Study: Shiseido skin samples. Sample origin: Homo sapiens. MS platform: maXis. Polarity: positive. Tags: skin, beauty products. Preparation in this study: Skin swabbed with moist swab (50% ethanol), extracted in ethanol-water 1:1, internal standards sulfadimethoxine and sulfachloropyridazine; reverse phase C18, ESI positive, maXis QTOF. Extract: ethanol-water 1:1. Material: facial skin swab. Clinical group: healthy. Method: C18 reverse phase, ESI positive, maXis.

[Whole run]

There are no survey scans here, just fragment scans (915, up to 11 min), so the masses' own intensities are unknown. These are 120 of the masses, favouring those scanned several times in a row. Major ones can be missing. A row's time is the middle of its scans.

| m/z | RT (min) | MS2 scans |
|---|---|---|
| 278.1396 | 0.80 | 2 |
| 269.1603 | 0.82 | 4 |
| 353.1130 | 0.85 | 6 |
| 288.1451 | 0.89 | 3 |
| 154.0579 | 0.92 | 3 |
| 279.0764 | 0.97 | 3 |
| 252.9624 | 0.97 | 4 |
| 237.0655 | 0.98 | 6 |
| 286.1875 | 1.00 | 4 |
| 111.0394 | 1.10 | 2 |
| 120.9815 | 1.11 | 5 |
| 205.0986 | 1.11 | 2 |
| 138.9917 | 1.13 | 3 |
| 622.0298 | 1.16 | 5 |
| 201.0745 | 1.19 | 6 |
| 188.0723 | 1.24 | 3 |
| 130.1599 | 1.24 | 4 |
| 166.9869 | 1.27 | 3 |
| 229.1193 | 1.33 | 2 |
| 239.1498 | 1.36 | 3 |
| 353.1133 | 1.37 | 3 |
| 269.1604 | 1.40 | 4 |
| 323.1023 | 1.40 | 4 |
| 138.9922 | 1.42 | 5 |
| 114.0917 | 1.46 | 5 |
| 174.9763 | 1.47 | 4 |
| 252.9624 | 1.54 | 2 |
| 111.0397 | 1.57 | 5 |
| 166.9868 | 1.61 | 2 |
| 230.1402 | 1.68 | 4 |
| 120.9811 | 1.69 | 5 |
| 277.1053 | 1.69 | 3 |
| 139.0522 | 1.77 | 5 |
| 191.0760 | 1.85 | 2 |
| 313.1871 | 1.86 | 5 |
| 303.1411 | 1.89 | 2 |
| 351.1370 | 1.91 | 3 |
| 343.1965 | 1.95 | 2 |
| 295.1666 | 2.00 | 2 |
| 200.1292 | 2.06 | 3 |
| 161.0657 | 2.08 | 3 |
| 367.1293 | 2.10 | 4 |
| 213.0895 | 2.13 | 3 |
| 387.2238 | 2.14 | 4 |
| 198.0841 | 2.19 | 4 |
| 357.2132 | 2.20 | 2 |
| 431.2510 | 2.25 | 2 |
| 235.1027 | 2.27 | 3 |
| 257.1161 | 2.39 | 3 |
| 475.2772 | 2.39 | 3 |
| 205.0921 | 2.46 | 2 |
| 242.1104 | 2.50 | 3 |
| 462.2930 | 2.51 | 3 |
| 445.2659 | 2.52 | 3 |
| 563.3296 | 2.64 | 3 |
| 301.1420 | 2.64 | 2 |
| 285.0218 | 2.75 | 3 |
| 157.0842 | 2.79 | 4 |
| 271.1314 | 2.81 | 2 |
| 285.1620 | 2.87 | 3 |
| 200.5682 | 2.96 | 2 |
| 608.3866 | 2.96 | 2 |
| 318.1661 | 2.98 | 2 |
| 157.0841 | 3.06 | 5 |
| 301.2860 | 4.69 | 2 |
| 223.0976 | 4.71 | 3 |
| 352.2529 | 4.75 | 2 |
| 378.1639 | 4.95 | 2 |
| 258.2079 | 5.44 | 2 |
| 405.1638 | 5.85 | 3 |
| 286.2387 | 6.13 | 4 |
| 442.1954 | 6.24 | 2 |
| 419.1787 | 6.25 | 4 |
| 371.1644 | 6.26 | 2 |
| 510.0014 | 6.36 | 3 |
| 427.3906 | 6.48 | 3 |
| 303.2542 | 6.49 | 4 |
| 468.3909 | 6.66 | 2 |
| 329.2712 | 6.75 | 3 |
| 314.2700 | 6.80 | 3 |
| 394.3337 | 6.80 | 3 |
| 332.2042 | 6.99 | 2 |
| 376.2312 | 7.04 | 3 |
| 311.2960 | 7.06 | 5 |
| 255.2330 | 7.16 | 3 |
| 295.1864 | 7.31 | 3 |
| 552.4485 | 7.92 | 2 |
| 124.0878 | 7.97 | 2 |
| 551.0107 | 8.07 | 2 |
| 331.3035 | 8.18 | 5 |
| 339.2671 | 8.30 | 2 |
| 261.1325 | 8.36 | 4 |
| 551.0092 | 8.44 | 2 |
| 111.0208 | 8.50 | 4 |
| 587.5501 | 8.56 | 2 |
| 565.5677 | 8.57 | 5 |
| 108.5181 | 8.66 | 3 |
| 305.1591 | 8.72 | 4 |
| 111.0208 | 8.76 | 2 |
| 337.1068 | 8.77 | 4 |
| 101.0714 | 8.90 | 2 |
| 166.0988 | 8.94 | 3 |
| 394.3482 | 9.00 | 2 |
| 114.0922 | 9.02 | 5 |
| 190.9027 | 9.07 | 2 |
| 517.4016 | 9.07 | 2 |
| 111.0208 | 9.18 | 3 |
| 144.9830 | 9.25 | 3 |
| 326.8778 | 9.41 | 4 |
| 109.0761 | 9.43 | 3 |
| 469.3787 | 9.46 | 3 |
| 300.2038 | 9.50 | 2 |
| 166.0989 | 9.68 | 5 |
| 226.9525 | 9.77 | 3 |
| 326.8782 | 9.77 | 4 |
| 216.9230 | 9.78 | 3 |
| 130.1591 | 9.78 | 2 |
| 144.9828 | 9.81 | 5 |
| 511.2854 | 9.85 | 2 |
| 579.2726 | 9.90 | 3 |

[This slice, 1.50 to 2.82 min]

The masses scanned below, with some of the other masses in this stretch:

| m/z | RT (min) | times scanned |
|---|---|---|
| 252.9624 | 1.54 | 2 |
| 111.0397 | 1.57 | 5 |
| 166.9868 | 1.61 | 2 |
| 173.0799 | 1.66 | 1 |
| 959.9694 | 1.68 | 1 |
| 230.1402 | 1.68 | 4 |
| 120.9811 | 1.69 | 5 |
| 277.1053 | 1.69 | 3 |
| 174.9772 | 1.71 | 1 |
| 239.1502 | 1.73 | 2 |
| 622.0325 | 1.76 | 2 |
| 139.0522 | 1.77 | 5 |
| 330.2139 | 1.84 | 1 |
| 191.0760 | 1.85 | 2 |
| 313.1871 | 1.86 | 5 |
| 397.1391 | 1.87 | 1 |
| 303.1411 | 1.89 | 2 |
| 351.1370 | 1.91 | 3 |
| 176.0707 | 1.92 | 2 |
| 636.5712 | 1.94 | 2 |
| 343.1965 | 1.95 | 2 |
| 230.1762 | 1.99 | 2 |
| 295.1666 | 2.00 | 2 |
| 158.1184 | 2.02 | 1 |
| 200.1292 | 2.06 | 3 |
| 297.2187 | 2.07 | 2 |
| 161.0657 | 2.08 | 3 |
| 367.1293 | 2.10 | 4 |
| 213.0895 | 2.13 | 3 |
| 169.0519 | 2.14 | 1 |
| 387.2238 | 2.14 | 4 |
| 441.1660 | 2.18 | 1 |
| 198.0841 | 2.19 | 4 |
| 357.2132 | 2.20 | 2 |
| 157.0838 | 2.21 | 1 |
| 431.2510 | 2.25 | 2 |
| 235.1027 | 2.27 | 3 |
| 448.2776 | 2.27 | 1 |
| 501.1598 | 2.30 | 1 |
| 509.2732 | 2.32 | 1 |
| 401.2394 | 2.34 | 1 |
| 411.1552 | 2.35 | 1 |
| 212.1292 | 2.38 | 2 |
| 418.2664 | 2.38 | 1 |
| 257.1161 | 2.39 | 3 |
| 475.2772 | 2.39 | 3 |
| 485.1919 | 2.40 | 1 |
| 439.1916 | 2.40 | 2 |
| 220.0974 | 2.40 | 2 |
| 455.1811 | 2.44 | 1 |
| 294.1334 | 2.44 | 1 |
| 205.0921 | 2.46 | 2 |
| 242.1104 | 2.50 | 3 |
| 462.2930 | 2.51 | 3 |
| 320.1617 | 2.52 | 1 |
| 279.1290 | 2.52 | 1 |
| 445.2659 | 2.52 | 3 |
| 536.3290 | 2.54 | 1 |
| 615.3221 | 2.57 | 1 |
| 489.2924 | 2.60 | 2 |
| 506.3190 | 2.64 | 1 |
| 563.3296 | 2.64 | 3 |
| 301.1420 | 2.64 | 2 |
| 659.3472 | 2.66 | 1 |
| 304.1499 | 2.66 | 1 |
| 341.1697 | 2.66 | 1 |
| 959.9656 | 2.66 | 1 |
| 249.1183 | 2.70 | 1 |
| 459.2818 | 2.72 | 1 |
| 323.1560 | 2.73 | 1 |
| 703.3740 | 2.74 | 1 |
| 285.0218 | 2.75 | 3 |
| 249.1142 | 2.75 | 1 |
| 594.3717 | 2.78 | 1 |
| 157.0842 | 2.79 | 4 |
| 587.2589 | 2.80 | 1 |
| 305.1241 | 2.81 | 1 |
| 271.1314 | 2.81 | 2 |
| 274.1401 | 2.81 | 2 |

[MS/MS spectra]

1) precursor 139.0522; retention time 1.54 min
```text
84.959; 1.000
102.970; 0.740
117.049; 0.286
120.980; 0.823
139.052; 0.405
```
Reads as inorganic or metal-containing ion. (p = 0.80)

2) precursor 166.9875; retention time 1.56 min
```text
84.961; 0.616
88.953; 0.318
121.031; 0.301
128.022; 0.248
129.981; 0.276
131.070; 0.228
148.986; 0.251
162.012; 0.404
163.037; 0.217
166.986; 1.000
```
Reads as inorganic or metal-containing ion. This scan alone may not settle the call. (p = 0.71)

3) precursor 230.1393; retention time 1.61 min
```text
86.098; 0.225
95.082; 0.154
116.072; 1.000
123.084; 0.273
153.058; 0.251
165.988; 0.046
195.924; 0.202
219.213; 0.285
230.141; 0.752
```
C11H20NO4+; most likely C11H19NO4 as [M+H]+. No structure assigned. This scan alone may not settle the call. (p = 0.75).
Peaks: 230.141 C11H20NO4+ (precursor); 116.072 C5H10NO2+; 86.098 C5H12N+

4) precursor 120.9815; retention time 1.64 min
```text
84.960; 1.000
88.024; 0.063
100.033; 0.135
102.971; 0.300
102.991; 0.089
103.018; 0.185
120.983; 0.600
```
Mass differences fit H2O to 102.971, 2 H2O to 84.960.

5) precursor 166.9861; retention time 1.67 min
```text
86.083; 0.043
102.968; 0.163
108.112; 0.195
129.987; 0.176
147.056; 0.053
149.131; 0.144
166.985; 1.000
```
Reads as inorganic or metal-containing ion. This scan alone may not settle the call. (p = 0.63)

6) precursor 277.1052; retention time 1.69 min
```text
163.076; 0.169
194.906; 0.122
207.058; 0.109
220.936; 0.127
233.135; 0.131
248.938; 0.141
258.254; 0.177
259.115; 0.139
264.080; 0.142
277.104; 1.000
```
Composition C10H22KO6+; not identified further. This ion alone may not settle the call.

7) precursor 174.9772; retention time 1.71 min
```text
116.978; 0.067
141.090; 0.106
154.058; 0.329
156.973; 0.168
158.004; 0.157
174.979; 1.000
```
Reads as inorganic or metal-containing ion. This scan alone may not settle the call. (p = 0.72)

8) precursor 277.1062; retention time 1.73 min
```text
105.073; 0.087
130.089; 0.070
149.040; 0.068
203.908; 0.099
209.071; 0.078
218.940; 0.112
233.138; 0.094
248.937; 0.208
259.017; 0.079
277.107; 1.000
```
Best ion formula, uncertain: C10H22KO6+. This ion alone may not settle the call.

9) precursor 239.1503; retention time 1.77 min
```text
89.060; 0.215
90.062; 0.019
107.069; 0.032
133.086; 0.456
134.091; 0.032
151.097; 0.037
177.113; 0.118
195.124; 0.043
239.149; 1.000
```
[M+H]+ of C10H22O6: pentaethylene glycol, OCCOCCOCCOCCOCCO. (p = 0.93). Class: Organooxygen compounds.
Possible structures for C10H22O6 [M+H]+ (probability): pentaethylene glycol, OCCOCCOCCOCCOCCO (0.93); not listed (0.07)
Peaks: 239.149 C10H23O6+ (precursor); 195.124 C8H19O5+ (loss of C2H4O); 177.113 C8H17O4+ from *CCOCCOCCOCCO; 151.097 C6H15O4+ from *OCCOCCOCCO; 133.086 C6H13O3+ from *CCOCCOCCO; 107.069 C4H11O3+ from *OCCOCCO; 89.060 C4H9O2+ from *CCOCCO

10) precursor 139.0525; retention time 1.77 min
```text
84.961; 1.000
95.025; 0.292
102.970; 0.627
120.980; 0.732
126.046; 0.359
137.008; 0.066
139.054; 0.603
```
Reads as inorganic or metal-containing ion. (p = 0.80)

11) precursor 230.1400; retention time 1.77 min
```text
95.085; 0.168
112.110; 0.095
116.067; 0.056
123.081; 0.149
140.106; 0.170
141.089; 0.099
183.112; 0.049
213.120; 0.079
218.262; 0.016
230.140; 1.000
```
Best ion formula, uncertain: C11H20NO4+. This scan alone may not settle the call. (p = 0.77).
Peaks: 230.140 C11H20NO4+ (precursor); 140.106 C8H14NO+ (loss of C3H6O3); 123.081 C8H11O+; 95.085 C7H11+

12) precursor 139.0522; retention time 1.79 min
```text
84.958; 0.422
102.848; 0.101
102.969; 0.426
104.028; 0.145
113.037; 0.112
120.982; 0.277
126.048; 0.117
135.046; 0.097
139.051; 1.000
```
Reads as inorganic or metal-containing ion. (p = 0.80)

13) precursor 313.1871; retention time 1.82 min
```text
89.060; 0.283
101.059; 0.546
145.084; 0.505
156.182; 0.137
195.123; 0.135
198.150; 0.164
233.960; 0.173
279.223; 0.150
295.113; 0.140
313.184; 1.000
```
Composition C13H29O8+; not identified further. This scan alone may not settle the call.

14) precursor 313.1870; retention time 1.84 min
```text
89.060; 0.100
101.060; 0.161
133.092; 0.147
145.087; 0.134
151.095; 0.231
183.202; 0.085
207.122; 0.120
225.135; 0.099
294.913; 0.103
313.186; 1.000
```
C13H29O8+; most likely C13H28O8 as [M+H]+. No structure assigned. (p = 0.92). Class: Glycerolipids. This scan alone may not settle the call.
Possible structures for C13H28O8 [M+H]+ (probability): OCCOCCOCCOCC(O)COCCOCCO (in silico) (0.09); pentaerythritol ethoxylate (3/4 EO/OH), OCCOCC(COCCO)(COCCO)COCCO (0.05); OCCOCCOCCOCCOCC(O)COCCO (in silico) (0.03); not listed (0.83)
Peaks: 313.186 C13H29O8+ (precursor); 225.135 C9H21O6+ (loss of C4H8O2); 207.122 C9H19O5+; 151.095 C6H15O4+; 145.087 C7H13O3+; 101.060 C5H9O2+; 89.060 C4H9O2+

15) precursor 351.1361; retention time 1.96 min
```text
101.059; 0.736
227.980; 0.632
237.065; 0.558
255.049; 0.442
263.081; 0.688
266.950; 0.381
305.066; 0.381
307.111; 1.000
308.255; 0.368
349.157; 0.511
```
Ranked ion formulas (unconfirmed): C20H19N2O4+, score 0.09.

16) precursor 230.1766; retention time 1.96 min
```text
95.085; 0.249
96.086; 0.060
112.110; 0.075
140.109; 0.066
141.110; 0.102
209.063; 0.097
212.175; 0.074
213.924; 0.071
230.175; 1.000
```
Best ion formula, uncertain: C12H24NO3+.

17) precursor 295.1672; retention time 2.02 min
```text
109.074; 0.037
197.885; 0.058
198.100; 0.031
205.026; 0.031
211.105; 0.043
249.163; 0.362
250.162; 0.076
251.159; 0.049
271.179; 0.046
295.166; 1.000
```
Best ion formula, uncertain: C15H23N2O4+. This scan alone may not settle the call.

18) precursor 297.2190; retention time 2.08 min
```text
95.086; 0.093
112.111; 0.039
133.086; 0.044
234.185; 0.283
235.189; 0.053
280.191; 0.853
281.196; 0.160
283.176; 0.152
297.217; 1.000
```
[M+H]+ of C16H28N2O3, probably NCC1CCC(C(=O)NCC2CCC(C(=O)O)CC2)CC1. (p = 0.72). Class: Carboxylic acids and derivatives.
Possible structures for C16H28N2O3 [M+H]+ (probability): NCC1CCC(C(=O)NCC2CCC(C(=O)O)CC2)CC1 (0.72); not listed (0.28)
Peaks: 297.217 C16H29N2O3+ (precursor); 280.191 C16H26NO3+ (loss of NH3); 234.185 C15H24NO+ (loss of CH5NO2); 112.111 C7H14N+ from *C1CCC(CN)CC1; 95.086 C7H11+

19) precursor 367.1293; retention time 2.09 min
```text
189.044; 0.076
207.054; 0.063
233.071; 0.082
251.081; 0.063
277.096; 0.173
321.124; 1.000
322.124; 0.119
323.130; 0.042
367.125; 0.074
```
Mass differences fit CH2O2 to 321.124. Ranked ion formulas (unconfirmed): C20H19N2O5+, score 0.85. Top candidate: [M+H]+ of C20H18N2O5. If C20H19N2O5+: fragment formulas: 321.124 C19H17N2O3+, 277.096 C17H13N2O2+, 251.081 C15H11N2O2+, 233.071 C15H9N2O+, 207.054 C13H7N2O+.

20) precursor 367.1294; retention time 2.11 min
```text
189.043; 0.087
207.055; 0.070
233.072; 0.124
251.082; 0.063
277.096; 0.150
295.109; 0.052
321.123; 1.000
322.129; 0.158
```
Mass differences fit CH2O2 to 321.123. Ranked ion formulas (unconfirmed): C20H19N2O5+, score 0.87. Top candidate: [M+H]+ of C20H18N2O5. If C20H19N2O5+: assigned product ions: 321.123 C19H17N2O3+, 295.109 C17H15N2O3+, 277.096 C17H13N2O2+, 251.082 C15H11N2O2+, 233.072 C15H9N2O+, 207.055 C13H7N2O+.

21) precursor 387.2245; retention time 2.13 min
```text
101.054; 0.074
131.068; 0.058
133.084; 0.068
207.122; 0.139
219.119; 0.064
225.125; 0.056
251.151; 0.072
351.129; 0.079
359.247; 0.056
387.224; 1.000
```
No annotation.

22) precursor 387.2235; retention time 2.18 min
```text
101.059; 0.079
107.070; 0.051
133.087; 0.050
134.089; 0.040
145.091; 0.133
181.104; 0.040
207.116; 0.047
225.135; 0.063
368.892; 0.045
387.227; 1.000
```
Unknown.

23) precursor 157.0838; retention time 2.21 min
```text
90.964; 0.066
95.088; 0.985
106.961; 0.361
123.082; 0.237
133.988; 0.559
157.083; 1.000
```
No confident match or formula.

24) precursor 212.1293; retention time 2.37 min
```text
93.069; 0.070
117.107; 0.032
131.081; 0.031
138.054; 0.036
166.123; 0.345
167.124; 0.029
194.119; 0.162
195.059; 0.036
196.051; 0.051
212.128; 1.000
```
Composition C11H18NO3+; not identified further. (p = 0.92).
Possible structures for C11H17NO3 [M+H]+ (probability): CC12CCC(C(=O)O)(CC1=NO)C2(C)C (0.13); CC1C(O)C=C2C(C(=O)O)CN(C)CC21 (in silico) (0.03); not listed (0.84)
Peaks: 212.128 C11H18NO3+ (precursor); 194.119 C11H16NO2+ (loss of H2O); 166.123 C10H16NO+ (loss of CH2O2); 138.054 C7H8NO2+ (loss of C4H10O); 93.069 C7H9+

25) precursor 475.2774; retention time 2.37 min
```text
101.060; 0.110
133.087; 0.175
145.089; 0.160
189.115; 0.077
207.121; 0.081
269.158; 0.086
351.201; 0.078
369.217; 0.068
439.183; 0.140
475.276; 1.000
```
No annotation.

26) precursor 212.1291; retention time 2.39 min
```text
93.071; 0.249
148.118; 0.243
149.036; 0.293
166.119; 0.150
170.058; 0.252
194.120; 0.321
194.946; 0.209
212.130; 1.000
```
C11H18NO3+; most likely C11H17NO3 as [M+H]+. No structure assigned.

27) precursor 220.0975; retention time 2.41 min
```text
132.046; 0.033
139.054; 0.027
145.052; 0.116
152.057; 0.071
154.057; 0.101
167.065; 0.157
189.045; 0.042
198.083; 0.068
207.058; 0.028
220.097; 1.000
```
Best ion formula, uncertain: C12H14NO3+. This scan alone may not settle the call.

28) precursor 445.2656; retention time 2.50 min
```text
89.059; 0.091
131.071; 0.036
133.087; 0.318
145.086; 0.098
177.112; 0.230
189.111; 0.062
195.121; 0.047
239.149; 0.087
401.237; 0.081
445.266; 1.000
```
Composition C19H41O11+; not identified further. (p = 0.94).
Peaks: 445.266 C19H41O11+ (precursor); 401.237 C17H37O10+ (loss of C2H4O); 239.149 C10H23O6+; 195.121 C8H19O5+; 189.111 C9H17O4+; 177.112 C8H17O4+; 145.086 C7H13O3+; 133.087 C6H13O3+; 131.071 C6H11O3+; 89.059 C4H9O2+

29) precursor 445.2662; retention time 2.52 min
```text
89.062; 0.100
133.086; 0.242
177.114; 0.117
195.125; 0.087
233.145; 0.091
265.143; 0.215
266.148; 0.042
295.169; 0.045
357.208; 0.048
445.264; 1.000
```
Best ion formula, uncertain: C19H41O11+. This scan alone may not settle the call.

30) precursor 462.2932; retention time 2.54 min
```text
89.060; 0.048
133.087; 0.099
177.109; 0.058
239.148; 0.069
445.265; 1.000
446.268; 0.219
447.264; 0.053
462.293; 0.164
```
C19H44NO11+; most likely C19H40O11 as [M+NH4]+. No structure assigned. (p = 0.85). Class: Glycerolipids.
Possible structures for C19H40O11 [M+NH4]+ (probability): OCCOCCOCCOCCOCCOCC(O)COCCOCCOCCO (in silico) (0.09); OCCOCCOCCOCCOCC(O)COCCOCCOCCOCCO (in silico) (0.07); not listed (0.84)
Peaks: 462.293 C19H44NO11+ (precursor); 445.265 C19H41O11+ (loss of NH3); 239.148 C10H23O6+; 133.087 C6H13O3+; 89.060 C4H9O2+

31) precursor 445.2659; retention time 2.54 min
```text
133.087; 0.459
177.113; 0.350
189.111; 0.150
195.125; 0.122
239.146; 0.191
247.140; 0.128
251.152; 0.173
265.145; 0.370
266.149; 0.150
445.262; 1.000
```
Elutes with scan 30, and together they fit one molecule, C19H40O11, as [M+NH4]+ there and [M+H]+ here. So this ion is probably C19H41O11+.

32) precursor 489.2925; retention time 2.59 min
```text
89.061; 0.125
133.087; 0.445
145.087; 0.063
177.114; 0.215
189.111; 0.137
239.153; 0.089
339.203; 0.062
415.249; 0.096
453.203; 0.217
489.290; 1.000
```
C21H45O12+; most likely C21H44O12 as [M+H]+. No structure assigned. This scan alone may not settle the call. (p = 0.86).
Peaks: 489.290 C21H45O12+ (precursor); 415.249 C18H39O10+ (loss of C3H6O2); 339.203 C15H31O8+; 189.111 C9H17O4+; 177.114 C8H17O4+; 145.087 C7H13O3+; 133.087 C6H13O3+; 89.061 C4H9O2+

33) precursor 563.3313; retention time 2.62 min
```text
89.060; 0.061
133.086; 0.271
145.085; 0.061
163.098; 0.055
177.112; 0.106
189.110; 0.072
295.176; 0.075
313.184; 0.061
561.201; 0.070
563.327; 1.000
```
By mass alone: 89.060 C4H9O2+. Often a marker: 89.060 (polyethylene glycol unit); isomers are possible.

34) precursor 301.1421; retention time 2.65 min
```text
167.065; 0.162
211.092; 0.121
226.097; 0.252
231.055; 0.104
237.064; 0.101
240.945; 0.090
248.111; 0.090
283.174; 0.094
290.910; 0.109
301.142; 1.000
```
Best ion formula, uncertain: C16H22NaO4+. This ion alone may not settle the call.

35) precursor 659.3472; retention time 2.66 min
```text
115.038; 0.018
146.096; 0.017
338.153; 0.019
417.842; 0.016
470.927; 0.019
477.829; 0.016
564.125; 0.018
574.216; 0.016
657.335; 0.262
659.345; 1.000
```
Ranked ion formulas (unconfirmed): C40H48N2NaO5+, score 0.21.

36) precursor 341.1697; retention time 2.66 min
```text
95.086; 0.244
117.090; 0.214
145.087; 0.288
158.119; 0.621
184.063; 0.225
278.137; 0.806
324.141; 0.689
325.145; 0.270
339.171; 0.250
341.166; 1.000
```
Mass differences fit NH3 to 324.141. Ranked ion formulas (unconfirmed): C16H25N2O6+, score 0.61. If C16H25N2O6+: assigned ions: 324.141 C16H22NO6+, 278.137 C15H20NO4+, 158.119 C8H16NO2+, 145.087 C7H13O3+, 117.090 C6H13O2+, 95.086 C7H11+.

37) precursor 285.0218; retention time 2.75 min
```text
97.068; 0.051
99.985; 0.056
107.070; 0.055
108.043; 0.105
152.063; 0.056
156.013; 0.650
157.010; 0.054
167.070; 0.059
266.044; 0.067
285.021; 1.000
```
Tentatively Sulfachloropyridazine, Nc1ccc(S(=O)(=O)Nc2ccc(Cl)nn2)cc1 (C10H9ClN4O2S, [M+H]+). (p = 0.58). Class: Benzene and substituted derivatives.
Possible structures for C10H9ClN4O2S [M+H]+ (probability): Sulfachloropyridazine, Nc1ccc(S(=O)(=O)Nc2ccc(Cl)nn2)cc1 (0.58); Sulfaclozine, Nc1ccc(S(=O)(=O)Nc2cncc(Cl)n2)cc1 (0.34); not listed (0.08)
Peaks: 285.021 C10H10ClN4O2S+ (precursor); 156.013 C6H6NO2S+; 99.985 C3H2NOS+

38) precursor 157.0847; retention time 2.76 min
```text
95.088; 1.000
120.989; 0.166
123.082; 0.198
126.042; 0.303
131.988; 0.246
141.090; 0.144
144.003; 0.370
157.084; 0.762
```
Mass differences fit CH5N to 126.042.

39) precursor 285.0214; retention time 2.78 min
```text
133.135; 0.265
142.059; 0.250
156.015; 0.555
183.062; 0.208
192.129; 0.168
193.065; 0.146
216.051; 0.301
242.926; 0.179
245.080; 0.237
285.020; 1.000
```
Best ion formula, uncertain: C10H10ClN4O2S+.

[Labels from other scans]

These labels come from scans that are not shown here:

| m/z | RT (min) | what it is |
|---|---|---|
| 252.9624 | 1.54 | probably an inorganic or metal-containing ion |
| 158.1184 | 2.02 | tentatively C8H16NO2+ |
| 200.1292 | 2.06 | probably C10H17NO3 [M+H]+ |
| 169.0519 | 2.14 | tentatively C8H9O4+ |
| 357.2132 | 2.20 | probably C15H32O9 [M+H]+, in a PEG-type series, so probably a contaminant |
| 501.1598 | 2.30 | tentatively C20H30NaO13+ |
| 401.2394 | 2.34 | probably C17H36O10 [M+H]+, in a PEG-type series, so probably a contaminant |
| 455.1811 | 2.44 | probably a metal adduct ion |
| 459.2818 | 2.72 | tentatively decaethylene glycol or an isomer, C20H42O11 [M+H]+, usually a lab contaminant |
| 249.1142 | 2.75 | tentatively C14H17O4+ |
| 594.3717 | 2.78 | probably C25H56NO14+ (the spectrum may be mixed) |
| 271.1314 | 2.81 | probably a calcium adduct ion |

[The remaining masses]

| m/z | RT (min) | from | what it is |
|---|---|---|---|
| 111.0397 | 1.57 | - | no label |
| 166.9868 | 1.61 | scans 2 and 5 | probably an inorganic or metal-containing ion |
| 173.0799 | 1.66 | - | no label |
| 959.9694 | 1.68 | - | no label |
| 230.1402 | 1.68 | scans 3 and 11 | probably C11H19NO4 [M+H]+ |
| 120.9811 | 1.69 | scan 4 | no label |
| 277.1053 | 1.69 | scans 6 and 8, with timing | probably [M+K]+ of the molecule that gives 239.1502 (pentaethylene glycol), usually a lab contaminant |
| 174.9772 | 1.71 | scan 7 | probably an inorganic or metal-containing ion |
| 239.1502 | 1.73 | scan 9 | pentaethylene glycol, C10H22O6 [M+H]+, usually a lab contaminant |
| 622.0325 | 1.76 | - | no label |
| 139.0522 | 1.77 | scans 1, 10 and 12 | probably an inorganic or metal-containing ion |
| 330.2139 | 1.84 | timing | probably [M+NH4]+ of the molecule that gives 313.1871 (C13H28O8), in a PEG-type series, so probably a contaminant |
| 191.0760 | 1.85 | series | probably a PEG-type polymer or detergent, in a series 44.026 Da apart in neutral mass |
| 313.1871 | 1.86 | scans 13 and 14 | probably C13H28O8 [M+H]+, in a PEG-type series, so probably a contaminant |
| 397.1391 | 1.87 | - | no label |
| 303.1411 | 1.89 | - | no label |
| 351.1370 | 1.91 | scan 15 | no label |
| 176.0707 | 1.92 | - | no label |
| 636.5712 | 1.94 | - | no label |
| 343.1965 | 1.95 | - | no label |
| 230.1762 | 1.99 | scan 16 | tentatively C12H24NO3+ |
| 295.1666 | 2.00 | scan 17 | tentatively C15H23N2O4+ |
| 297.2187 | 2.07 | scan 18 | likely NCC1CCC(C(=O)NCC2CCC(C(=O)O)CC2)CC1, C16H28N2O3 [M+H]+ |
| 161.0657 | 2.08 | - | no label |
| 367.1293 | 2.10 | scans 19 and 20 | no label |
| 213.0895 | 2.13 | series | probably a PEG-type polymer or detergent, in a series 44.026 Da apart in neutral mass |
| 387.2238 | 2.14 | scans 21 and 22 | no label |
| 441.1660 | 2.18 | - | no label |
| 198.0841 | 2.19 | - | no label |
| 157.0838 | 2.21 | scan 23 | no label |
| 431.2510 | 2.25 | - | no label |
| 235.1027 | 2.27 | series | probably a PEG-type polymer or detergent, in a series 44.026 Da apart in neutral mass |
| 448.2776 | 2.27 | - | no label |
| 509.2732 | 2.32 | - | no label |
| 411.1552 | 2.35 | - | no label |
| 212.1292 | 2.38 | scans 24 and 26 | probably C11H17NO3 [M+H]+ |
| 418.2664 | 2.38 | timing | probably [M+NH4]+ of the molecule that gives 401.2394 (C17H36O10), in a PEG-type series, so probably a contaminant |
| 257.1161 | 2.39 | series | probably a PEG-type polymer or detergent, in a series 44.026 Da apart in neutral mass |
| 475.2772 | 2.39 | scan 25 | no label |
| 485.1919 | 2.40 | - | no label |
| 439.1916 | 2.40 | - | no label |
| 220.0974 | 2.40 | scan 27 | tentatively C12H14NO3+ |
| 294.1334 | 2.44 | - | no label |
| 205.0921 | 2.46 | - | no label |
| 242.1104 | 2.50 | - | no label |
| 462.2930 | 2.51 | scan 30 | probably C19H40O11 [M+NH4]+ |
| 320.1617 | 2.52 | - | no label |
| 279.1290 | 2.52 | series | probably a PEG-type polymer or detergent, in a series 44.026 Da apart in neutral mass |
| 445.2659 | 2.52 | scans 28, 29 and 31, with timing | probably [M+H]+ of the molecule that gives 462.2930 (C19H40O11) |
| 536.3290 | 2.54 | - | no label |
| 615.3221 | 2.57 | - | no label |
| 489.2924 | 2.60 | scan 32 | probably C21H44O12 [M+H]+, in a PEG-type series, so probably a contaminant |
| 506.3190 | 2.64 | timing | probably [M+NH4]+ of the molecule that gives 489.2924 (C21H44O12), in a PEG-type series, so probably a contaminant |
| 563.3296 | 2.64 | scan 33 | no label |
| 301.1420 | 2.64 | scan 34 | tentatively C16H22NaO4+, in a PEG-type series, so probably a contaminant |
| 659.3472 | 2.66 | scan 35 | no label |
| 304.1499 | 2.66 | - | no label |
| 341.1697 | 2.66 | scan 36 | no label |
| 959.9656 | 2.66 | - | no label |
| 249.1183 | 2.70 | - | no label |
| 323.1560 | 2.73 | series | probably a PEG-type polymer or detergent, in a series 44.026 Da apart in neutral mass |
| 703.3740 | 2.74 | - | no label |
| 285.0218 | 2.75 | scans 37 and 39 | tentatively Sulfachloropyridazine, C10H9ClN4O2S [M+H]+, often an added standard |
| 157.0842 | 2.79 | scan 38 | no label |
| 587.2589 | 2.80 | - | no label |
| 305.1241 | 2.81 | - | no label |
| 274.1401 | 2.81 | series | probably a PEG-type polymer or detergent, in a series 44.026 Da apart in neutral mass |

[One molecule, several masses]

- At 1.73 min, 2 masses probably come from one molecule, pentaethylene glycol (C10H22O6), usually a lab contaminant: 239.1502 [M+H]+ and 277.1053 [M+K]+.
- At 1.86 min, 2 masses probably come from one molecule, C13H28O8, in a PEG-type series, so probably a contaminant: 313.1871 [M+H]+ and 330.2139 [M+NH4]+.
- At 2.34 min, 2 masses probably come from one molecule, C17H36O10, in a PEG-type series, so probably a contaminant: 401.2394 [M+H]+ and 418.2664 [M+NH4]+.
- At 2.51 min, 2 masses probably come from one molecule, C19H40O11: 462.2930 [M+NH4]+ and 445.2659 [M+H]+.
- At 2.60 min, 2 masses probably come from one molecule, C21H44O12, in a PEG-type series, so probably a contaminant: 489.2924 [M+H]+ and 506.3190 [M+NH4]+.